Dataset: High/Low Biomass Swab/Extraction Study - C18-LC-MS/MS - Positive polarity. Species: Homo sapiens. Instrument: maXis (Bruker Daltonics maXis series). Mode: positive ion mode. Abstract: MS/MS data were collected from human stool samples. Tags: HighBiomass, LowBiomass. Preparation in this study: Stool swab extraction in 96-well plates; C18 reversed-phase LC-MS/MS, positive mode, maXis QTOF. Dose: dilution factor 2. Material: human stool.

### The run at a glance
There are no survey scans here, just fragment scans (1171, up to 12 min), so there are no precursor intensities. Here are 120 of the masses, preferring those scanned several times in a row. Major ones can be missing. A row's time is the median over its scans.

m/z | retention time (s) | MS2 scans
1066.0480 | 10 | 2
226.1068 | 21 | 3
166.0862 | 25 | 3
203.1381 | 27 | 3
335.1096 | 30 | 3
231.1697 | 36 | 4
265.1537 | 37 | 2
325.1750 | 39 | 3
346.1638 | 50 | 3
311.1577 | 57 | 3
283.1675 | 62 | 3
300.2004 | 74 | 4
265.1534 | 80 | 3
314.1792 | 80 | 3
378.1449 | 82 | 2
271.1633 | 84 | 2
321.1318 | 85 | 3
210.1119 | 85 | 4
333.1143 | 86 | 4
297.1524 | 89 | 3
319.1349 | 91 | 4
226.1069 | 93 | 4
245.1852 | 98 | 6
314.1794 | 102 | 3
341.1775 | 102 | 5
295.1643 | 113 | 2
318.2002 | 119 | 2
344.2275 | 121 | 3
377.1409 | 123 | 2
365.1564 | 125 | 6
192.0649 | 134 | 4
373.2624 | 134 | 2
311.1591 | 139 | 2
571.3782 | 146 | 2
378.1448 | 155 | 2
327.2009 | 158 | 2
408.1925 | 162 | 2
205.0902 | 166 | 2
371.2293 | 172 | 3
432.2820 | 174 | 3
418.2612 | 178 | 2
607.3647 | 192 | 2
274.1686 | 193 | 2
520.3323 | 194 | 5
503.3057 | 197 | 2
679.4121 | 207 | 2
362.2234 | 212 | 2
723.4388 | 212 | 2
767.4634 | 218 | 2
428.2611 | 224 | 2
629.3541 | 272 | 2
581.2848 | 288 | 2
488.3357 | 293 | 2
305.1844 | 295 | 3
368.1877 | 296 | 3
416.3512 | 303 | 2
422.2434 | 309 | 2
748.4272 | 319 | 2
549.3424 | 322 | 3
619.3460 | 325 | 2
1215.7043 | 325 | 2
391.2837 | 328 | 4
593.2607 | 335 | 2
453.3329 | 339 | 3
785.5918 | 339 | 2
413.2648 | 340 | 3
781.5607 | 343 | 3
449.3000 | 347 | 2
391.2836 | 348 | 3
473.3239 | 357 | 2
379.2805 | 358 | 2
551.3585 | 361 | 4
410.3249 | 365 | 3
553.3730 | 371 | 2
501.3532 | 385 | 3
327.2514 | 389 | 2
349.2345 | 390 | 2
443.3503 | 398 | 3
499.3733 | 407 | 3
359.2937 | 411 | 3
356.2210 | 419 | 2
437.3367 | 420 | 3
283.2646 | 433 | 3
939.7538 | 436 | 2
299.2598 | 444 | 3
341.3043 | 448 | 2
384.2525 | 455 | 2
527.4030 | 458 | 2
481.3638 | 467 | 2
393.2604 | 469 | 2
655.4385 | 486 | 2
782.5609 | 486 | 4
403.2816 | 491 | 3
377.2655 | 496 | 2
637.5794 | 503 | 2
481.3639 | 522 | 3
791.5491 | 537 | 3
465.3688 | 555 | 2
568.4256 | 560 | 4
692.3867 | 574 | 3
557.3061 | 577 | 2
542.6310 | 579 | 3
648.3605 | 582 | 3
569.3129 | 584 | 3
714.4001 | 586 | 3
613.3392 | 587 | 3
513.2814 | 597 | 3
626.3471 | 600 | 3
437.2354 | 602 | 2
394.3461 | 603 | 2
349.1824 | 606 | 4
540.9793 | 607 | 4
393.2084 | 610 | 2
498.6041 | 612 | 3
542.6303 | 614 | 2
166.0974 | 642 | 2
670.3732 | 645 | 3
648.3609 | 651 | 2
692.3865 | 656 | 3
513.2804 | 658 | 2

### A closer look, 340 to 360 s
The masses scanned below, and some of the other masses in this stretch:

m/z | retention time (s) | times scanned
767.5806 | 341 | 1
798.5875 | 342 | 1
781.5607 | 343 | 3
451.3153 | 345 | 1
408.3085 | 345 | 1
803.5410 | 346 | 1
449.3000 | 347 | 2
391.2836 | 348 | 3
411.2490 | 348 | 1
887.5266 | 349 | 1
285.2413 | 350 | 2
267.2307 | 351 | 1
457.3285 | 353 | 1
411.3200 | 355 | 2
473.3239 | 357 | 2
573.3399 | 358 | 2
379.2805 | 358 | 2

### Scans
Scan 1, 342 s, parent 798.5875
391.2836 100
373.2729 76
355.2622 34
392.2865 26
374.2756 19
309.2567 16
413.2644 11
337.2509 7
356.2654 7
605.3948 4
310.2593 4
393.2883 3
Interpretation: [2M+NH4]+ of C24H38O4; probably 12-Ketolithocholic acid, CC(CCC(=O)O)C1CCC2C3CCC4CC(O)CCC4(C)C3CC(=O)C12C or a near isomer. This ion alone may not settle the call.
Peak assignments:
391.2836 C24H39O4+
373.2729 C24H37O3+
355.2622 C24H35O2+
337.2509 C24H33O+
309.2567 C23H33+

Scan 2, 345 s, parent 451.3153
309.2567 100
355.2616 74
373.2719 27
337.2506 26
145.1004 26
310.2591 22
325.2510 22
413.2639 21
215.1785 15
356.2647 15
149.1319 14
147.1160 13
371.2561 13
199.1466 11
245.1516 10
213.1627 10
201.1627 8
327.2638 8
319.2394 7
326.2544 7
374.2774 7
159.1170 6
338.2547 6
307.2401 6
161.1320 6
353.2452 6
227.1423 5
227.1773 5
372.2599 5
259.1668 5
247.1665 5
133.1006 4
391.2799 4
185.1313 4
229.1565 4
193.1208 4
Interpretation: Ranked ion formulas (unconfirmed): C25H43N2O5+, score 0.68. If C25H43N2O5+: peaks explained: 373.2719 C24H37O3+, 371.2561 C24H35O3+, 355.2616 C24H35O2+, 353.2452 C24H33O2+, 337.2506 C24H33O+, 327.2638 C18H35N2O3+, 325.2510 C23H33O+, 319.2394 C24H31+, 309.2567 C23H33+, 307.2401 C23H31+, 245.1516 C16H21O2+, 227.1423 C16H19O+, 215.1785 C16H23+, 213.1627 C16H21+, 201.1627 C15H21+, 199.1466 C15H19+, 161.1320 C12H17+, 159.1170 C12H15+, 149.1319 C11H17+, 147.1160 C11H15+, 145.1004 C11H13+. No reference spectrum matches.

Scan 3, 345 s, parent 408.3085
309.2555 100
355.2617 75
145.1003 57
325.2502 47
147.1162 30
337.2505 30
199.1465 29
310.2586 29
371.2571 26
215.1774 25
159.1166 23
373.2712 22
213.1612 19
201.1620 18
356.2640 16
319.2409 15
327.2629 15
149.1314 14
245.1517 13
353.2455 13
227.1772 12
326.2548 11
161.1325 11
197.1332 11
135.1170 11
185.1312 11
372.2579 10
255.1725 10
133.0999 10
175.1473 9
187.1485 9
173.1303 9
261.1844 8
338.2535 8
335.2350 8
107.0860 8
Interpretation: Tentatively 12-Ketolithocholic acid, CC(CCC(=O)O)C1CCC2C3CCC4CC(O)CCC4(C)C3CC(=O)C12C (C24H38O4, [M+NH4]+).
Ranked candidates for C24H38O4 [M+NH4]+:
12-Ketolithocholic acid, CC(CCC(=O)O)C1CCC2C3CCC4CC(O)CCC4(C)C3CC(=O)C12C (55%)
7beta-Hydroxy-12-oxo-5beta-cholan-24-oic Acid, CC(CCC(=O)O)C1CCC2C3C(O)CC4CCCCC4(C)C3CC(=O)C12C (7%)
3a,7k-chenodeoxy-cholic-acid, CC(CCC(=O)O)C1CCC2C3C(=O)CC4CC(O)CCC4(C)C3CCC12C (6%)
not listed (32%)
Peak assignments:
373.2712 C24H37O3+
355.2617 C24H35O2+
337.2505 C24H33O+
325.2502 C23H33O+
319.2409 C24H31+
309.2555 C23H33+
261.1844 C17H25O2+
199.1465 C15H19+
185.1312 C14H17+
175.1473 C13H19+
161.1325 C12H17+
159.1166 C12H15+
149.1314 C11H17+
147.1162 C11H15+
145.1003 C11H13+
135.1170 C10H15+
133.0999 C10H13+
107.0860 C8H11+

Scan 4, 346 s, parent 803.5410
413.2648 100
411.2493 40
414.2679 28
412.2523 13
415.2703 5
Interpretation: Comes out with scan 1, and the two masses fit one molecule, C24H38O4, as [2M+NH4]+ there and [2M+Na]+ here. That would make the ion C48H76NaO8+.
Peak assignments:
413.2648 C24H38NaO4+
411.2493 C24H36NaO4+

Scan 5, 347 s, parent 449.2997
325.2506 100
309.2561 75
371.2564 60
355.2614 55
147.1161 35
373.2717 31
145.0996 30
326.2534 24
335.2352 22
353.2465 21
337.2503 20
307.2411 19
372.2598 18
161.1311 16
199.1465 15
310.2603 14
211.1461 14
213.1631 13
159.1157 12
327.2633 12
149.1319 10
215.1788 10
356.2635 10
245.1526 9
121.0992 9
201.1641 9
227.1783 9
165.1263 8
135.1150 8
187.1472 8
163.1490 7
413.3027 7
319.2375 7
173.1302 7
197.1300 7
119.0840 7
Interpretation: Ranked ion formulas (unconfirmed): C25H41N2O5+, score 0.61. If C25H41N2O5+: fragment formulas: 373.2717 C24H37O3+, 371.2564 C24H35O3+, 355.2614 C24H35O2+, 353.2465 C24H33O2+, 337.2503 C24H33O+, 335.2352 C24H31O+, 327.2633 C18H35N2O3+, 325.2506 C23H33O+, 319.2375 C19H31N2O2+, 309.2561 C23H33+, 307.2411 C23H31+, 245.1526 C16H21O2+, 227.1783 C17H23+, 215.1788 C16H23+, 213.1631 C16H21+, 199.1465 C15H19+, 187.1472 C14H19+, 165.1263 C11H17O+, 161.1311 C12H17+, 159.1157 C12H15+, 149.1319 C11H17+, 147.1161 C11H15+. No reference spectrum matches.

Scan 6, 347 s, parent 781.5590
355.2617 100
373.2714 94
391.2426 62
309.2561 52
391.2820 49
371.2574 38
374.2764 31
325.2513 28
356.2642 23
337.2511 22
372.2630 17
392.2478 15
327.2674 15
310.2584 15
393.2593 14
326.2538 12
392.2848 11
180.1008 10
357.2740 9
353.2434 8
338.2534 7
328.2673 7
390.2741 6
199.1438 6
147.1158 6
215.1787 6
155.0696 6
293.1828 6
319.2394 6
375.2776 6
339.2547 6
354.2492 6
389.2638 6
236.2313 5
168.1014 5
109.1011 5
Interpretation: Elutes with scan 1, and together they fit one molecule, C24H38O4, as [2M+NH4]+ there and [2M+H]+ here. The ion is then C48H77O8+.
Peak assignments:
391.2820 C24H39O4+
373.2714 C24H37O3+
371.2574 C24H35O3+
355.2617 C24H35O2+
337.2511 C24H33O+
327.2674 C23H35O+
325.2513 C23H33O+
319.2394 C24H31+
309.2561 C23H33+
215.1787 C16H23+
155.0696 C8H11O3+
147.1158 C11H15+
109.1011 C8H13+

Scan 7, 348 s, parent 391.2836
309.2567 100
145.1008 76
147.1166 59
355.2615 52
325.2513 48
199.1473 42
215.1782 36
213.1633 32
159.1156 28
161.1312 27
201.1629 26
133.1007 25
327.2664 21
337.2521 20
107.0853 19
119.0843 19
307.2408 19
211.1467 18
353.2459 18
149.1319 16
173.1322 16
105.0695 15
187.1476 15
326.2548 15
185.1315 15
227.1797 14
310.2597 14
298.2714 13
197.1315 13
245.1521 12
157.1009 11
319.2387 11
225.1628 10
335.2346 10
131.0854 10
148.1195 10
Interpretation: Level 3: C24H38O4 | [M+H]+ | 12-Ketolithocholic acid or isomer | C1CC2C(CC(=O)C3(C)C(C(C)CCC(=O)O)CCC23)C2(C)CCC(O)CC12. Class: Lipids and lipid-like molecules / Steroids and steroid derivatives.
Peak assignments:
355.2615 C24H35O2+
337.2521 C24H33O+
327.2664 C23H35O+
309.2567 C23H33+
245.1521 C16H21O2+
215.1782 C16H23+
213.1633 C16H21+
201.1629 C15H21+
199.1473 C15H19+
187.1476 C14H19+
185.1315 C14H17+
173.1322 C13H17+
161.1312 C12H17+
159.1156 C12H15+
157.1009 C12H13+
149.1319 C11H17+
147.1166 C11H15+
145.1008 C11H13+
133.1007 C10H13+
131.0854 C10H11+
119.0843 C9H11+
107.0853 C8H11+
105.0695 C8H9+

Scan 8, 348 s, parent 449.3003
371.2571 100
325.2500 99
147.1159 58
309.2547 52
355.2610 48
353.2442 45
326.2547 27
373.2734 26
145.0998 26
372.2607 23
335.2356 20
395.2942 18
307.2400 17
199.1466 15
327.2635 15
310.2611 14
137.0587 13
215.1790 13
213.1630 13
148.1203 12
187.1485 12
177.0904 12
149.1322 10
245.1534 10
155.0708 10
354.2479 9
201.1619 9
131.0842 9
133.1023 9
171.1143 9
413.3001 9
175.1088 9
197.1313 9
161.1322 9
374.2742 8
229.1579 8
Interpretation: By mass alone: 161.1322 C12H17+, 149.1322 C11H17+, 147.1159 C11H15+. Formula: undetermined. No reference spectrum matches.

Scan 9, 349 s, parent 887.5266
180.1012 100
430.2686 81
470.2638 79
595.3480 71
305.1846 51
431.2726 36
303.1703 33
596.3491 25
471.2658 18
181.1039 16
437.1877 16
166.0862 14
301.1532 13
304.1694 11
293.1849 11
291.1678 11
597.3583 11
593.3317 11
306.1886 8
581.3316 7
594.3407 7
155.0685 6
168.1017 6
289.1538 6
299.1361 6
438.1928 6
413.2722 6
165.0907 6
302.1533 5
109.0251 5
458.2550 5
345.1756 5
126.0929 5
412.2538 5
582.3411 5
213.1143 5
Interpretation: By mass alone: 168.1017 C9H14NO2+, 166.0862 C9H12NO2+. Formula: undetermined. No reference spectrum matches.

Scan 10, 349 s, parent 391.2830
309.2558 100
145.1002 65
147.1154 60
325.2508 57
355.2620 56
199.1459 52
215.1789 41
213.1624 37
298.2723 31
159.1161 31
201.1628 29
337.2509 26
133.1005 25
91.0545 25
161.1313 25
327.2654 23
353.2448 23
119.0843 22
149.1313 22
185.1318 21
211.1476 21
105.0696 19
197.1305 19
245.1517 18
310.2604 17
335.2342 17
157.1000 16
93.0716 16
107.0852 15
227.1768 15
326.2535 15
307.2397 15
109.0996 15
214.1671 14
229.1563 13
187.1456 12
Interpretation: Tentatively 12-Ketolithocholic acid, CC(CCC(=O)O)C1CCC2C3CCC4CC(O)CCC4(C)C3CC(=O)C12C (C24H38O4, [M+H]+). Class: Steroids and steroid derivatives.
Ranked candidates for C24H38O4 [M+H]+:
12-Ketolithocholic acid, CC(CCC(=O)O)C1CCC2C3CCC4CC(O)CCC4(C)C3CC(=O)C12C (51%)
7beta-Hydroxy-12-oxo-5beta-cholan-24-oic Acid, CC(CCC(=O)O)C1CCC2C3C(O)CC4CCCCC4(C)C3CC(=O)C12C (4%)
not listed (45%)
Peak assignments:
355.2620 C24H35O2+
337.2509 C24H33O+
325.2508 C23H33O+
309.2558 C23H33+
307.2397 C23H31+
245.1517 C16H21O2+
215.1789 C16H23+
213.1624 C16H21+
211.1476 C16H19+
201.1628 C15H21+
185.1318 C14H17+
161.1313 C12H17+
159.1161 C12H15+
157.1000 C12H13+
149.1313 C11H17+
147.1154 C11H15+
145.1002 C11H13+
133.1005 C10H13+
119.0843 C9H11+
107.0852 C8H11+
105.0696 C8H9+
91.0545 C7H7+

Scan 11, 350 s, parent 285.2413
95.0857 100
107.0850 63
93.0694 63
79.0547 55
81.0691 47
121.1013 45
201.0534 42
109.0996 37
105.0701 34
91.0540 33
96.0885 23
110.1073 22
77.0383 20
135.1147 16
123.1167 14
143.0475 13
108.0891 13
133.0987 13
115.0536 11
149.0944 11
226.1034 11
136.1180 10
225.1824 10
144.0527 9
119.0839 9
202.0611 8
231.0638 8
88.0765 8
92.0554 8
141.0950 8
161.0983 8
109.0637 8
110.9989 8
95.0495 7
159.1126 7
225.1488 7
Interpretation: The ion is C17H33O3+.
Peak assignments:
123.1167 C9H15+
121.1013 C9H13+
109.0637 C7H9O+
107.0850 C8H11+
105.0701 C8H9+
95.0857 C7H11+
95.0495 C6H7O+
93.0694 C7H9+
91.0540 C7H7+
81.0691 C6H9+
79.0547 C6H7+
77.0383 C6H5+

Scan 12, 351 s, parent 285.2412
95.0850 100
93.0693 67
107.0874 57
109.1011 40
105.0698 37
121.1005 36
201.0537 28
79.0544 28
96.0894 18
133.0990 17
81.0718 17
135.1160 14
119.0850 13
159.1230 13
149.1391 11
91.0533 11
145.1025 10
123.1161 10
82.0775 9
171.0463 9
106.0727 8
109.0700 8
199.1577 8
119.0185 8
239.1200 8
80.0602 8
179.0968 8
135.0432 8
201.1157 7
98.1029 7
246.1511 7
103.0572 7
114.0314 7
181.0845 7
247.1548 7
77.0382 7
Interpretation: The ion is C17H33O3+.
Peak assignments:
135.1160 C10H15+
123.1161 C9H15+
121.1005 C9H13+
119.0850 C9H11+
109.1011 C8H13+
105.0698 C8H9+
95.0850 C7H11+
93.0693 C7H9+
91.0533 C7H7+
79.0544 C6H7+
77.0382 C6H5+

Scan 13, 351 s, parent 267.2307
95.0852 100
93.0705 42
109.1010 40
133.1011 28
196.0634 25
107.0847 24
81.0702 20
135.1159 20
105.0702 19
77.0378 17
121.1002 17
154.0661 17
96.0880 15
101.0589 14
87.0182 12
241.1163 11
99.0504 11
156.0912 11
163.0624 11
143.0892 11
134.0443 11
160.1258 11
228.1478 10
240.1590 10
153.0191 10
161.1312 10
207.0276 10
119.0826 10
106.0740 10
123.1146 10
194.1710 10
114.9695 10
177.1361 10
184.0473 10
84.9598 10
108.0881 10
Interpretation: The ion is C17H31O2+.
Peak assignments:
135.1159 C10H15+
133.1011 C10H13+
121.1002 C9H13+
109.1010 C8H13+
107.0847 C8H11+
105.0702 C8H9+
101.0589 C5H9O2+
95.0852 C7H11+
93.0705 C7H9+
81.0702 C6H9+
77.0378 C6H5+

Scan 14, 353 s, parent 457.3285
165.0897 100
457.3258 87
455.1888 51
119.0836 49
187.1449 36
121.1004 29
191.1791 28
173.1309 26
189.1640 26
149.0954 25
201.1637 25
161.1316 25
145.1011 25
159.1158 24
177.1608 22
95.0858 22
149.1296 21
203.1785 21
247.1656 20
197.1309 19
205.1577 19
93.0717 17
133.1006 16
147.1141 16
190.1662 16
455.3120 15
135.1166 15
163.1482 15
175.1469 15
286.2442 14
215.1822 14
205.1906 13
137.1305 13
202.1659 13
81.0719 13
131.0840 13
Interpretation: By mass alone: 163.1482 C12H19+, 161.1316 C12H17+, 159.1158 C12H15+, 149.0954 C10H13O+, 145.1011 C11H13+, 135.1166 C10H15+, 133.1006 C10H13+, 121.1004 C9H13+, 95.0858 C7H11+. Formula: undetermined. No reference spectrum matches.

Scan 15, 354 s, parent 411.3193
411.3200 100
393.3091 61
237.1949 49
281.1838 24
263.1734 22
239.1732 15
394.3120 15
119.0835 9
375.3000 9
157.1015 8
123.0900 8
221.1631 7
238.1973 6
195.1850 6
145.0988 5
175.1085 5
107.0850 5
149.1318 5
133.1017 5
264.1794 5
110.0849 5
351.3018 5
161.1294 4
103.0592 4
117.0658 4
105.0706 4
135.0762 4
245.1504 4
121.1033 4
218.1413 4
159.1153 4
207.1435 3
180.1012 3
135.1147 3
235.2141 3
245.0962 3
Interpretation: Neutral losses: H2O to 393.3091. Ranked ion formulas (unconfirmed): C23H43N2O4+, score 0.83. Top candidate: [M+H]+ of C23H42N2O4. If C23H43N2O4+: fragment formulas: 393.3091 C23H41N2O3+, 375.3000 C23H39N2O2+, 281.1838 C15H25N2O3+, 237.1949 C14H25N2O+, 221.1631 C13H21N2O+, 195.1850 C12H23N2+, 180.1012 C10H14NO2+, 159.1153 C12H15+, 157.1015 C12H13+, 149.1318 C11H17+, 135.0762 C4H11N2O3+, 117.0658 C4H9N2O2+, 107.0850 C8H11+. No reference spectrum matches.

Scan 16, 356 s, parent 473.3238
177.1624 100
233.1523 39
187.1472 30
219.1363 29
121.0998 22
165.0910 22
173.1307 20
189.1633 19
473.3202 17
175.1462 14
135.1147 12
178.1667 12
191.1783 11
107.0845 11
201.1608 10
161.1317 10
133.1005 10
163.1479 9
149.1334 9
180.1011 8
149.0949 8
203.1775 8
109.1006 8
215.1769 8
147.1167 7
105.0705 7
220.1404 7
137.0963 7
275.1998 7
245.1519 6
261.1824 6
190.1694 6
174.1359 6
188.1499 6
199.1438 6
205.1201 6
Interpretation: Tentative composition C29H45O5+.
Peak assignments:
473.3202 C29H45O5+ precursor
275.1998 C18H27O2+
245.1519 C16H21O2+
233.1523 C15H21O2+
219.1363 C14H19O2+
191.1783 C14H23+
189.1633 C14H21+
187.1472 C14H19+
177.1624 C13H21+
165.0910 C10H13O2+
163.1479 C12H19+
161.1317 C12H17+
149.0949 C10H13O+
147.1167 C11H15+
137.0963 C9H13O+
133.1005 C10H13+
121.0998 C9H13+
109.1006 C8H13+
107.0845 C8H11+

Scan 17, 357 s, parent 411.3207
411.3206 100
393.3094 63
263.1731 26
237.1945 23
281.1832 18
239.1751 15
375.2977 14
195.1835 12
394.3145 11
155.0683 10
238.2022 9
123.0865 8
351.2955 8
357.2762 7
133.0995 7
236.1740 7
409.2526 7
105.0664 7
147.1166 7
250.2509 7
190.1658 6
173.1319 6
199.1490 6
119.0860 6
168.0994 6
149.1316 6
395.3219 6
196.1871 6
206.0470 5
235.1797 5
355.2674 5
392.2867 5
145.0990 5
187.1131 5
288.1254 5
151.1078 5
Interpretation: Neutral losses: H2O to 393.3094. By mass alone: 173.1319 C13H17+, 149.1316 C11H17+, 147.1166 C11H15+. Formula: undetermined. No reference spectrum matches.

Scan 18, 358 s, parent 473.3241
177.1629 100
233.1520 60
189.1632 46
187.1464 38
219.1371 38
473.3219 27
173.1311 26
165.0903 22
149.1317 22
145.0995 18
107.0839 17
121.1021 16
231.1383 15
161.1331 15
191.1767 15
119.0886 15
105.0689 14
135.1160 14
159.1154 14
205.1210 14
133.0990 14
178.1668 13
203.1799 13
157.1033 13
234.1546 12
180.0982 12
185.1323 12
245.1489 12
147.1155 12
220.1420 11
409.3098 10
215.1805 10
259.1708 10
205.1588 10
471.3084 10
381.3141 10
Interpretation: Tentative composition C29H45O5+.
Peak assignments:
473.3219 C29H45O5+ precursor
409.3098 C28H41O2+
381.3141 C27H41O+
233.1520 C15H21O2+
219.1371 C14H19O2+
205.1588 C14H21O+
205.1210 C13H17O2+
189.1632 C14H21+
185.1323 C14H17+
177.1629 C13H21+
173.1311 C13H17+
165.0903 C10H13O2+
159.1154 C12H15+
149.1317 C11H17+
147.1155 C11H15+
135.1160 C10H15+
105.0689 C8H9+

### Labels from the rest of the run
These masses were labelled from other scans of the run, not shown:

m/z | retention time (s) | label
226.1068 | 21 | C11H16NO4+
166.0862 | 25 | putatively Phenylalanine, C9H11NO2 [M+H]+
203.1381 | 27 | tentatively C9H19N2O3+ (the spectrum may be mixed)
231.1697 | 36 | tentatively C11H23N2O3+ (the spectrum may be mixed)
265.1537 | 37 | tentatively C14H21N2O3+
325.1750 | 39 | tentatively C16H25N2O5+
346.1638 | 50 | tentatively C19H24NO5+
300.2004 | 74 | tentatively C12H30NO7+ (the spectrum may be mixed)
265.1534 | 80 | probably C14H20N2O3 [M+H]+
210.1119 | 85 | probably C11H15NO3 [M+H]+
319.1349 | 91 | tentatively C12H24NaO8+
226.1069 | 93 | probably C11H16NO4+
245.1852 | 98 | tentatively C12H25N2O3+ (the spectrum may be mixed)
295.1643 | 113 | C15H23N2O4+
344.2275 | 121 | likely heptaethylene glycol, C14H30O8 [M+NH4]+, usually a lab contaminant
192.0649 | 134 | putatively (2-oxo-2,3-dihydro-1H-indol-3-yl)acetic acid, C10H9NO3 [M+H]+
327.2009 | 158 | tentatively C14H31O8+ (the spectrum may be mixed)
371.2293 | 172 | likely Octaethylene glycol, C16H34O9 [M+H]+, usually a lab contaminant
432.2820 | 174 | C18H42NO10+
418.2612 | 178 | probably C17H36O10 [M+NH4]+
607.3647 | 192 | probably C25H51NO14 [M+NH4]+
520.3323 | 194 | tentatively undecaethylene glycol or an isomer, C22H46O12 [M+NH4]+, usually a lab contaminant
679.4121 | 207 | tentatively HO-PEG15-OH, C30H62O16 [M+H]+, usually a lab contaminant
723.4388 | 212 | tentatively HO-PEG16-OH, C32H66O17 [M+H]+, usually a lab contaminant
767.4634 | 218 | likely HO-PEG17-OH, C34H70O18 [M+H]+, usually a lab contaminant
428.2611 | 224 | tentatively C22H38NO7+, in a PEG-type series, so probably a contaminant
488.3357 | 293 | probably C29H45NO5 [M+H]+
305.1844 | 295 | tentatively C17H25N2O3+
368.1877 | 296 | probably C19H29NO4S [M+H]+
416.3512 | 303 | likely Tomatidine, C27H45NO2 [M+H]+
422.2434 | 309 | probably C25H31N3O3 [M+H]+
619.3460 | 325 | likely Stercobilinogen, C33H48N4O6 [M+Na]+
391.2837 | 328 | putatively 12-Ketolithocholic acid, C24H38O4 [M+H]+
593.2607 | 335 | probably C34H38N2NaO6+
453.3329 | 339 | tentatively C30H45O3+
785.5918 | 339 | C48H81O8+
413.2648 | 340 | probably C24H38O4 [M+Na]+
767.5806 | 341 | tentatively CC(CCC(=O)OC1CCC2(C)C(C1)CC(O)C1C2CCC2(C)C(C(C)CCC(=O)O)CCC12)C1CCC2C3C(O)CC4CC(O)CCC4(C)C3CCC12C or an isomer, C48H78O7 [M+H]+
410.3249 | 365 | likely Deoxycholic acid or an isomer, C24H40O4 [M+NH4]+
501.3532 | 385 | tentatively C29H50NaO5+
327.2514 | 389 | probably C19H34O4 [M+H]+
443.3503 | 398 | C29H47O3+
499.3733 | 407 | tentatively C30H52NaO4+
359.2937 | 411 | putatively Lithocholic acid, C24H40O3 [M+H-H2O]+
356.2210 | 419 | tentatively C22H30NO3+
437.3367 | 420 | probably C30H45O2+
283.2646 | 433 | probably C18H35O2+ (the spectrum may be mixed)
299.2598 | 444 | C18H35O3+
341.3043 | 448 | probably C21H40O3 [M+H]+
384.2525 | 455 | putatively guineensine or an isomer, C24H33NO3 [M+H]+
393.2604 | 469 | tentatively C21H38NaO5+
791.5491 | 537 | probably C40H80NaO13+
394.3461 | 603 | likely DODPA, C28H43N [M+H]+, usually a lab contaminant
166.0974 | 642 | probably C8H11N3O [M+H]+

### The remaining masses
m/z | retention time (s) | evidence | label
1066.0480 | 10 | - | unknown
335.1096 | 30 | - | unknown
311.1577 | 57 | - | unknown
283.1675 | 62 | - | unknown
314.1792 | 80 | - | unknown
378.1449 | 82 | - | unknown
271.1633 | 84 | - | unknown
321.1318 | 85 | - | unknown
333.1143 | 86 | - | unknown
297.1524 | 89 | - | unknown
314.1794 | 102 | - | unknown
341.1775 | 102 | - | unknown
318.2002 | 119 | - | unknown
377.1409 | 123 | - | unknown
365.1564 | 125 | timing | probably [M+K]+ of the molecule that gives 344.2275 (likely heptaethylene glycol), usually a lab contaminant
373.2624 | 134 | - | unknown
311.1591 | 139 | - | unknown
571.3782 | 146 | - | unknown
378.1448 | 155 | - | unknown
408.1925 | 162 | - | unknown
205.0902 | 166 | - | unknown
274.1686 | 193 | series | probably a PEG-type polymer or detergent, in a series 44.026 Da apart in neutral mass
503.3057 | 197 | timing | probably [M+H]+ of the molecule that gives 520.3323 (tentatively undecaethylene glycol or an isomer), usually a lab contaminant
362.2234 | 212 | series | probably a PEG-type polymer or detergent, in a series 44.026 Da apart in neutral mass
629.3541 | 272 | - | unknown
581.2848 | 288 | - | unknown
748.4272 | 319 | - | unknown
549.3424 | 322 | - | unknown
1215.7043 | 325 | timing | probably [2M+Na]+ of the molecule that gives 619.3460 (likely Stercobilinogen)
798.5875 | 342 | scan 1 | likely 12-Ketolithocholic acid or an isomer, C24H38O4 [2M+NH4]+
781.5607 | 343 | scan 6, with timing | probably [2M+H]+ of the molecule that gives 798.5875 (likely 12-Ketolithocholic acid or an isomer)
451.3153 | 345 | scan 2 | unknown
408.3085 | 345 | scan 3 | tentatively 12-Ketolithocholic acid, C24H38O4 [M+NH4]+
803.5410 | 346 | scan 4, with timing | probably [2M+Na]+ of the molecule that gives 798.5875 (likely 12-Ketolithocholic acid or an isomer)
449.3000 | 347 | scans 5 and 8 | unknown
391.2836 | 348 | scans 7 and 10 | tentatively 12-Ketolithocholic acid or an isomer, C24H38O4 [M+H]+
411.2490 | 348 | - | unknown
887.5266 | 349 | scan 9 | unknown
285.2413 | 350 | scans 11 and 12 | C17H33O3+
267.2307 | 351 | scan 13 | C17H31O2+
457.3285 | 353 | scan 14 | unknown
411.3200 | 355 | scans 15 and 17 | unknown
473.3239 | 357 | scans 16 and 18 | tentatively C29H45O5+
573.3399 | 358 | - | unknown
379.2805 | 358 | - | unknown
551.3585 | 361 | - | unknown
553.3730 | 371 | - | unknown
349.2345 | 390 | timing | probably [M+Na]+ of the molecule that gives 327.2514 (C19H34O4)
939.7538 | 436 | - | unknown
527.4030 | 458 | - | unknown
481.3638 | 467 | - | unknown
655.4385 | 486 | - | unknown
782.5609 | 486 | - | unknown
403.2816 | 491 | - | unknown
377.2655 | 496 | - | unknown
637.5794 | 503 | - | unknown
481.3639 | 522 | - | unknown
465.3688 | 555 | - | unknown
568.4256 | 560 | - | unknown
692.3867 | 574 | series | probably a PEG-type polymer or detergent, in a series 44.026 Da apart in neutral mass
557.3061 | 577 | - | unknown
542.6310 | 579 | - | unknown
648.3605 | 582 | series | probably a PEG-type polymer or detergent, in a series 44.026 Da apart in neutral mass
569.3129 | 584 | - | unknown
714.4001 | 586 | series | probably a PEG-type polymer or detergent, in a series 44.026 Da apart in neutral mass
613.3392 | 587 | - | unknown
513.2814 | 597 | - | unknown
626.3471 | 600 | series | probably a PEG-type polymer or detergent, in a series 44.026 Da apart in neutral mass
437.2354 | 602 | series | probably a PEG-type polymer or detergent, in a series 44.026 Da apart in neutral mass
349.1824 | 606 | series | probably a PEG-type polymer or detergent, in a series 44.026 Da apart in neutral mass
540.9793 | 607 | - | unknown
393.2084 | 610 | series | probably a PEG-type polymer or detergent, in a series 44.026 Da apart in neutral mass
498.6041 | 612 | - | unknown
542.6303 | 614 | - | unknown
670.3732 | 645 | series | probably a PEG-type polymer or detergent, in a series 44.026 Da apart in neutral mass
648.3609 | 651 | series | probably a PEG-type polymer or detergent, in a series 44.026 Da apart in neutral mass
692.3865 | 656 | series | probably a PEG-type polymer or detergent, in a series 44.026 Da apart in neutral mass
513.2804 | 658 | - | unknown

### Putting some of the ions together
- At 121 s, 2 masses probably come from one molecule, likely heptaethylene glycol (C14H30O8), usually a lab contaminant: 344.2275 [M+NH4]+ and 365.1564 [M+K]+.
- At 194 s, 2 masses probably come from one molecule, tentatively undecaethylene glycol or an isomer (C22H46O12), usually a lab contaminant: 520.3323 [M+NH4]+ and 503.3057 [M+H]+.
- At 325 s, 2 masses probably come from one molecule, likely Stercobilinogen (C33H48N4O6): 619.3460 [M+Na]+ and 1215.7043 [2M+Na]+.
- At 342 s, 3 masses probably come from one molecule, likely 12-Ketolithocholic acid or an isomer (C24H38O4): 798.5875 [2M+NH4]+, 781.5607 [2M+H]+ and 803.5410 [2M+Na]+.
- At 389 s, 2 masses probably come from one molecule, C19H34O4: 327.2514 [M+H]+ and 349.2345 [M+Na]+.